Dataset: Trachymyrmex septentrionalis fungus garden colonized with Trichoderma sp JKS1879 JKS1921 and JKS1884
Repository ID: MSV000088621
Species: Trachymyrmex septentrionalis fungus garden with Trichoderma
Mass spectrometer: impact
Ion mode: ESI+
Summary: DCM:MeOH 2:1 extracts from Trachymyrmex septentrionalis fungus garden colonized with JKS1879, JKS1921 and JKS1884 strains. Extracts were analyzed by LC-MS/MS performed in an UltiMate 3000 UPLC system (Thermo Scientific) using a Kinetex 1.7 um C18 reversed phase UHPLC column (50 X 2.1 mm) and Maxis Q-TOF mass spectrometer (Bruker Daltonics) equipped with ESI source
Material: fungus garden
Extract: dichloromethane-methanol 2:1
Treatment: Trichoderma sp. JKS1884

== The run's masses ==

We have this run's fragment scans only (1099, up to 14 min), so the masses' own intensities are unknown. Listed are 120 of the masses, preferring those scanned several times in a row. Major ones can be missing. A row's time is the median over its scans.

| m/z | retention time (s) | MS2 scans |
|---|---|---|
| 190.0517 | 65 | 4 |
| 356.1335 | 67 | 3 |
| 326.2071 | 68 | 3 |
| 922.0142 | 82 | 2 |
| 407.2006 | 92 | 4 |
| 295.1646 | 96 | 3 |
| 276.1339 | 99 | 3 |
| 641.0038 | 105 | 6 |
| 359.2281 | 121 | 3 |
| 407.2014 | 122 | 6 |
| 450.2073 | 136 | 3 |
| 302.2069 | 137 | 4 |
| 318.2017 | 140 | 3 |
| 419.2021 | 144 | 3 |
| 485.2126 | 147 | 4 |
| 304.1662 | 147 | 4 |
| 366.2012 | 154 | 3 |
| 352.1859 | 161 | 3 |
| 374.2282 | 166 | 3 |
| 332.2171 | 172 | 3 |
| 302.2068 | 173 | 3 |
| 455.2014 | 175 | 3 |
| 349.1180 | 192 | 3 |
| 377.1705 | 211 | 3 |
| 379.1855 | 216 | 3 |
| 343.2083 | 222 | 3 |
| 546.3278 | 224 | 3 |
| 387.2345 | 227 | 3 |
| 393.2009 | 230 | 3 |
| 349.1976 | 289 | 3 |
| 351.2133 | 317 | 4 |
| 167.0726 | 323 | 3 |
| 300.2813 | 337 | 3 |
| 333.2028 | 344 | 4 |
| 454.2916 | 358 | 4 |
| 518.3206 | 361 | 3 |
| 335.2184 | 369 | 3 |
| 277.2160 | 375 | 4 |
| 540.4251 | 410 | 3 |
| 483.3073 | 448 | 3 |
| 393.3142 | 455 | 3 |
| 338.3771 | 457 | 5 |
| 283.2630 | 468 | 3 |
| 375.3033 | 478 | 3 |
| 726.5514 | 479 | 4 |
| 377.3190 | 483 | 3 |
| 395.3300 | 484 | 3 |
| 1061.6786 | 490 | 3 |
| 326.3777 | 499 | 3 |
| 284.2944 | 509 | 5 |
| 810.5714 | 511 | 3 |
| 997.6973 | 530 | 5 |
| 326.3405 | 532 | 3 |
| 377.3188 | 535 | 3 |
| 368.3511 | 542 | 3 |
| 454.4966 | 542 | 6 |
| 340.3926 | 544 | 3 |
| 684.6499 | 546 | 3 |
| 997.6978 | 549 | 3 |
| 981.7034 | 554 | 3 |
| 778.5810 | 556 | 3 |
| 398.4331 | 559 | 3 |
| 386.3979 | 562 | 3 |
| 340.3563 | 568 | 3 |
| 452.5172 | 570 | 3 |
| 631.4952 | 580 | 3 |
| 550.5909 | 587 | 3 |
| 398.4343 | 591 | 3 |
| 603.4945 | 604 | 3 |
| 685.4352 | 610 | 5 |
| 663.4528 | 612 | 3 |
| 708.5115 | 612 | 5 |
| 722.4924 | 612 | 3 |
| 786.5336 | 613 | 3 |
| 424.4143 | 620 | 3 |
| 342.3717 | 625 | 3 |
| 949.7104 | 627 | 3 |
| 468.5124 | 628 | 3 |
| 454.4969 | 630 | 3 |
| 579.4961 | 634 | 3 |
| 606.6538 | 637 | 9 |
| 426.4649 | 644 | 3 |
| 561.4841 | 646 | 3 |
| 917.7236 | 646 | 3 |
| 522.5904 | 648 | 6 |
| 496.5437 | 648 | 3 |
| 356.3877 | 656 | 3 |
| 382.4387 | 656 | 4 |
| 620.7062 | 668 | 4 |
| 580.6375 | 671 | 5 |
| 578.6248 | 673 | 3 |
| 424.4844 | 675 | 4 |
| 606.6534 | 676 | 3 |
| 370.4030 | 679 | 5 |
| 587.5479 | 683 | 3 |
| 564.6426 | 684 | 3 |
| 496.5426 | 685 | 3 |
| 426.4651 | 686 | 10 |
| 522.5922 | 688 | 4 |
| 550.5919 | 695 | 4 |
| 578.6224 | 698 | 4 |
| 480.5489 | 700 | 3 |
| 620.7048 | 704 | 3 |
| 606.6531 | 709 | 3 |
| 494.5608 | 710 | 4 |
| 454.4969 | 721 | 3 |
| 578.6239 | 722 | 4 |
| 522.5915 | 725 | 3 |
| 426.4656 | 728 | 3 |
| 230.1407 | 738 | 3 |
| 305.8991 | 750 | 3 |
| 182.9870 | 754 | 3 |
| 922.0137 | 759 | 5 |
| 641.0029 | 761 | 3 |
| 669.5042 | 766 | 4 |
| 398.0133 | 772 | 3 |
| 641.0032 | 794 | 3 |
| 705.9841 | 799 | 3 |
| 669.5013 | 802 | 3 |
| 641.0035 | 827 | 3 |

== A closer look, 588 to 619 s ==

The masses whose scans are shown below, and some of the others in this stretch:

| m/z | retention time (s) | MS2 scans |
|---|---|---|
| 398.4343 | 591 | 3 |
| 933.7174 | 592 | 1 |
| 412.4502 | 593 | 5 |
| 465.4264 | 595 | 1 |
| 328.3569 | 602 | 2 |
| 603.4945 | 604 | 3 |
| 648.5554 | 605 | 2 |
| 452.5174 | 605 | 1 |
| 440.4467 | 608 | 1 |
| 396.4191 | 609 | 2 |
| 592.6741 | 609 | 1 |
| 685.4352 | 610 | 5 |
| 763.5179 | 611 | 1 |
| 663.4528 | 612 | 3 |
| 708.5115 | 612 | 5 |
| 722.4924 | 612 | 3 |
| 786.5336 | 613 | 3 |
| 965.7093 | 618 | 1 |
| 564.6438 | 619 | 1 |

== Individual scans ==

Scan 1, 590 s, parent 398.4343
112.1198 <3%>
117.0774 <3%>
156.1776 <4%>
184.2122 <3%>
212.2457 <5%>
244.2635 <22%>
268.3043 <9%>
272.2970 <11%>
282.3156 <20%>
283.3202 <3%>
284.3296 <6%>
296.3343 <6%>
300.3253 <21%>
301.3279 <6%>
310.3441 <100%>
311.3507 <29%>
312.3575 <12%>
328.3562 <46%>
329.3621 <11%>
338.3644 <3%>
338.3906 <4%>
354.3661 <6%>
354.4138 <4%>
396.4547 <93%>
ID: Tentative composition C26H56NO+. This scan alone may not settle the call.

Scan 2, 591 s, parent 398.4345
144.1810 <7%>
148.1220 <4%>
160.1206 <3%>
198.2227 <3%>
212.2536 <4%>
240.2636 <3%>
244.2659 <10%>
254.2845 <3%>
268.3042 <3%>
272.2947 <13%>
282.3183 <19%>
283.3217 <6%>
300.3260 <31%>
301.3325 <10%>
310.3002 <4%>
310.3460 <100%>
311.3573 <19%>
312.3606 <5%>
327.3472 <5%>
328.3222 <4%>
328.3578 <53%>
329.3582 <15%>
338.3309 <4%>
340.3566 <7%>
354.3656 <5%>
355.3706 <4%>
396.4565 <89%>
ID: Tentative composition C26H56NO+. This scan alone may not settle the call.

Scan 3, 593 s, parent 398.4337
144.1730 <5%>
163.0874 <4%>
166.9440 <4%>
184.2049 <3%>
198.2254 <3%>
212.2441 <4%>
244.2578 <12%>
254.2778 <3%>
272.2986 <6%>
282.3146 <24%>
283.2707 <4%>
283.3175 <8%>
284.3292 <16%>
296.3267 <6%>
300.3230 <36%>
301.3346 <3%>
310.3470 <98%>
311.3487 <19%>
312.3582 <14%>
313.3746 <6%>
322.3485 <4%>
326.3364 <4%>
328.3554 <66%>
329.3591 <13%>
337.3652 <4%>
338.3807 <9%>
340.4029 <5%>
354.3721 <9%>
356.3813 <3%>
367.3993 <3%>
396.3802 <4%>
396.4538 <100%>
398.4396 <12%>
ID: Tentative composition C26H56NO+. This scan alone may not settle the call.

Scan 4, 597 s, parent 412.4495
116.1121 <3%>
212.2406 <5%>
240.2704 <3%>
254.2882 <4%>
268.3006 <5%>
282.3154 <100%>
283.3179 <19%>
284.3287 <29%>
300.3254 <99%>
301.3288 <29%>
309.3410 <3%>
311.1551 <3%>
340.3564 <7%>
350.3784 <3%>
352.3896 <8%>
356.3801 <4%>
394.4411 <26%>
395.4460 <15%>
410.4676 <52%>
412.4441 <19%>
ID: Tentative composition C27H58NO+. This scan alone may not settle the call. Estimated probability 0.76.
Peaks:
m/z 268.3006 C18H38N+
m/z 282.3154 C19H40N+
m/z 300.3254 C19H42NO+
m/z 394.4411 C27H56N+

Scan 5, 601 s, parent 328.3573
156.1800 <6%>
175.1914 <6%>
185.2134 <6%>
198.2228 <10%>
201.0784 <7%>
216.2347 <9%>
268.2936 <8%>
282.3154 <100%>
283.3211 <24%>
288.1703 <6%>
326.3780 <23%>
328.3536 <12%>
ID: Tentative composition C21H46NO+. Estimated probability 0.84.
Peaks:
m/z 198.2228 C13H28N+
m/z 216.2347 C13H30NO+
m/z 282.3154 C19H40N+

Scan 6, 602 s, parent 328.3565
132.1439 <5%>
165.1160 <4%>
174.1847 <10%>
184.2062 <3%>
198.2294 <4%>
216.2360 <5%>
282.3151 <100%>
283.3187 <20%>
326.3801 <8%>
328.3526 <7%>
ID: Tentative composition C21H46NO+. This spectrum alone may not be enough to confirm it. Estimated probability 0.63.
Peaks:
m/z 282.3151 C19H40N+

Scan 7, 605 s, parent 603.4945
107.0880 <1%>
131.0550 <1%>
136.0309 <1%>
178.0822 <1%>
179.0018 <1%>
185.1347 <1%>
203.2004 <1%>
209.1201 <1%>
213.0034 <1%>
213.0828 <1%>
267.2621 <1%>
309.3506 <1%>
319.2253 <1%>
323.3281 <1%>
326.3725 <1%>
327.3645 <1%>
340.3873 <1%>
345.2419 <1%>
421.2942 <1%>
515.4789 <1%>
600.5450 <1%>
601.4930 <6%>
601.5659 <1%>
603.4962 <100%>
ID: Tentative composition C38H67O5+. This scan alone may not settle the call.

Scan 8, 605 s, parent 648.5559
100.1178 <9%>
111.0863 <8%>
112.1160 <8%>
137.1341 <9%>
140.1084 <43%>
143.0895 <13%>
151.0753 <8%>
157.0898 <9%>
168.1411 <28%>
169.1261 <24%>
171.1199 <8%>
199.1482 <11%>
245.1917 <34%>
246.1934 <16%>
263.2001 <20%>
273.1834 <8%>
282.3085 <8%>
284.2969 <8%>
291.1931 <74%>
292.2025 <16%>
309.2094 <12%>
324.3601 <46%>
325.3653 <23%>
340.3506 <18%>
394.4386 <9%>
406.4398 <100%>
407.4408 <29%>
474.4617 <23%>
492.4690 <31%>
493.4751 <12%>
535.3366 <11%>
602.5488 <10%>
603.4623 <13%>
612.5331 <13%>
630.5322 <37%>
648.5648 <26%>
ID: Ion formula C40H74NO5+; adduct and structure open. This scan alone may not settle the call.

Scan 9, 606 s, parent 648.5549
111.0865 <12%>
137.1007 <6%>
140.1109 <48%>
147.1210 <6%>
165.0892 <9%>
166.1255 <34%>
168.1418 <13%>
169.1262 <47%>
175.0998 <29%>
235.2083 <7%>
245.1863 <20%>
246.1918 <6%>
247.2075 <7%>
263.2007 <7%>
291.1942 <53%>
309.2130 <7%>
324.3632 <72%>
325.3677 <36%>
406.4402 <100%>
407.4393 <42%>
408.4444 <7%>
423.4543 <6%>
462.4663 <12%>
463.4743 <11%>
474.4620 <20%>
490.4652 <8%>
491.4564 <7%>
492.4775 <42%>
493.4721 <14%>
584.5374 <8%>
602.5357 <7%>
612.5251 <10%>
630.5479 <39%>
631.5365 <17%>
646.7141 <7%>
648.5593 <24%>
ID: Ion formula C40H74NO5+; adduct and structure open. This scan alone may not settle the call.

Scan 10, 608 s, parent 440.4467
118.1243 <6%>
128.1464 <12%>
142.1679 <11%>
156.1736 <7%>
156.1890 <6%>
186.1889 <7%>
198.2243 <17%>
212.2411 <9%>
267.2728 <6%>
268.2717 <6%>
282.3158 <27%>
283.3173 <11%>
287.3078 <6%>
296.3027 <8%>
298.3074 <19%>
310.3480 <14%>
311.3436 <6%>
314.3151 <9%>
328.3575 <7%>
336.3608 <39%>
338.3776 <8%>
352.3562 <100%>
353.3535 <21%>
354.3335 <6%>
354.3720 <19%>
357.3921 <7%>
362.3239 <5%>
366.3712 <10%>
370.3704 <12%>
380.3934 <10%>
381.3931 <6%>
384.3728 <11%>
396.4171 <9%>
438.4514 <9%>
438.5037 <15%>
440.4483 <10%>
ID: Tentative composition C28H58NO2+. This scan alone may not settle the call.

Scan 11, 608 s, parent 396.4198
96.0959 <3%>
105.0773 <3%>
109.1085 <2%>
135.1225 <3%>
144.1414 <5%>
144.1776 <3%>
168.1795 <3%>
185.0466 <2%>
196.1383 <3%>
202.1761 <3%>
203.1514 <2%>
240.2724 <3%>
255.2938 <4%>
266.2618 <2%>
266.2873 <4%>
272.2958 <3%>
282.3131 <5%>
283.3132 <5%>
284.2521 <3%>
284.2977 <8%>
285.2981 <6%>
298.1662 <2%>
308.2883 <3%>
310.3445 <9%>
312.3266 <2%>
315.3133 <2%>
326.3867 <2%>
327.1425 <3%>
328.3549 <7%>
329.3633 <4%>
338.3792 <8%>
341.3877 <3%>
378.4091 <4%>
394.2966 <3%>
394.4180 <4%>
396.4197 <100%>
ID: Tentative composition C26H54NO+.

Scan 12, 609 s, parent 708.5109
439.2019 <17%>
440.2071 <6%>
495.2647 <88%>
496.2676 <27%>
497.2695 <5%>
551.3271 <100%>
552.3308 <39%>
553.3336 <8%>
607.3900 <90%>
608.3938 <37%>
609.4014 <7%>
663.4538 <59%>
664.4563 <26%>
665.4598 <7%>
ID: Ranked ion formulas (unconfirmed): C37H75NO9P+, score 0.09. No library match.

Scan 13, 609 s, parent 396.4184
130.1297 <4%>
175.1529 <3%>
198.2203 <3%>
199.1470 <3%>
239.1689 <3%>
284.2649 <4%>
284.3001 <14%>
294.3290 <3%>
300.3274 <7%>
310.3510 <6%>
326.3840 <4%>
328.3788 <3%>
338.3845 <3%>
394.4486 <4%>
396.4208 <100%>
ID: Tentative composition C26H54NO+. This scan alone may not settle the call.

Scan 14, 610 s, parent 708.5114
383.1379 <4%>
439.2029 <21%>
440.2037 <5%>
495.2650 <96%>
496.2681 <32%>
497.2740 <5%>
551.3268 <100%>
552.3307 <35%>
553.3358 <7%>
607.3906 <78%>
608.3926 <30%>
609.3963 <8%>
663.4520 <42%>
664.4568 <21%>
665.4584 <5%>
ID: Ranked ion formulas (unconfirmed): C37H75NO9P+, score 0.12. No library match.

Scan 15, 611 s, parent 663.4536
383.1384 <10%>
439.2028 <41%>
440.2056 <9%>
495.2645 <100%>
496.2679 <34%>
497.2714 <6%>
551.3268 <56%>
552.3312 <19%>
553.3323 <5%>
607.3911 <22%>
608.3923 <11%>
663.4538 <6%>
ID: Tentative composition C42H64O4P+. Another ion of the same compound would help confirm this.

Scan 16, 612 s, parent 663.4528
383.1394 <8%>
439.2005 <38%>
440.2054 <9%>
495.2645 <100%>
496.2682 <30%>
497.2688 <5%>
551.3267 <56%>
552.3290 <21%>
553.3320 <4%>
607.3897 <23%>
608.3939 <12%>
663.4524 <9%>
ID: Tentative composition C42H64O4P+. Another ion of the same compound would help confirm this.

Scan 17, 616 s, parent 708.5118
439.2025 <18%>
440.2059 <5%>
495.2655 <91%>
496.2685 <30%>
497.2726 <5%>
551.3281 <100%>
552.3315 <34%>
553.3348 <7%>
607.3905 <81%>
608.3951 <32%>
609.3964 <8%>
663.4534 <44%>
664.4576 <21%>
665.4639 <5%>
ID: Ranked ion formulas (unconfirmed): C37H75NO9P+, score 0.13. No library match.

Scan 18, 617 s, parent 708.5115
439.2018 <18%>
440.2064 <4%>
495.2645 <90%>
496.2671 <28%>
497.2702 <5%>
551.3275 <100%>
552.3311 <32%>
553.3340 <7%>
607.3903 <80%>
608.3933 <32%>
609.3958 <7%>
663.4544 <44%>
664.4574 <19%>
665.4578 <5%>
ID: Ranked ion formulas (unconfirmed): C37H75NO9P+, score 0.10. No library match.

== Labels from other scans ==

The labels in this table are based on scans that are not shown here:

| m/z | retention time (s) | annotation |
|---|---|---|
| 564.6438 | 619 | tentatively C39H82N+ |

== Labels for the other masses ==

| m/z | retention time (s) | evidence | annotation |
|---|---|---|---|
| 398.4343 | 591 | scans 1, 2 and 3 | tentatively C26H56NO+ |
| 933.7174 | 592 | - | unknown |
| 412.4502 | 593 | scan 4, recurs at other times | tentatively C27H58NO+ (perhaps background, or a peak's tail) |
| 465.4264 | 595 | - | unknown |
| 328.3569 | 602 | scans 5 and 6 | tentatively C21H46NO+ |
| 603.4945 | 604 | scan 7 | tentatively C38H67O5+ |
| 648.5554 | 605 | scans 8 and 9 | probably C40H74NO5+ |
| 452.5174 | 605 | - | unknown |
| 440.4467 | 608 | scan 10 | tentatively C28H58NO2+ |
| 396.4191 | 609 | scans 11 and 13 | tentatively C26H54NO+ |
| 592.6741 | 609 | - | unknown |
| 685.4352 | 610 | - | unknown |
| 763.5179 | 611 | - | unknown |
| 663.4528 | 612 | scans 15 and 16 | tentatively C42H64O4P+ |
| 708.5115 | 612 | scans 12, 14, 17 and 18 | unknown |
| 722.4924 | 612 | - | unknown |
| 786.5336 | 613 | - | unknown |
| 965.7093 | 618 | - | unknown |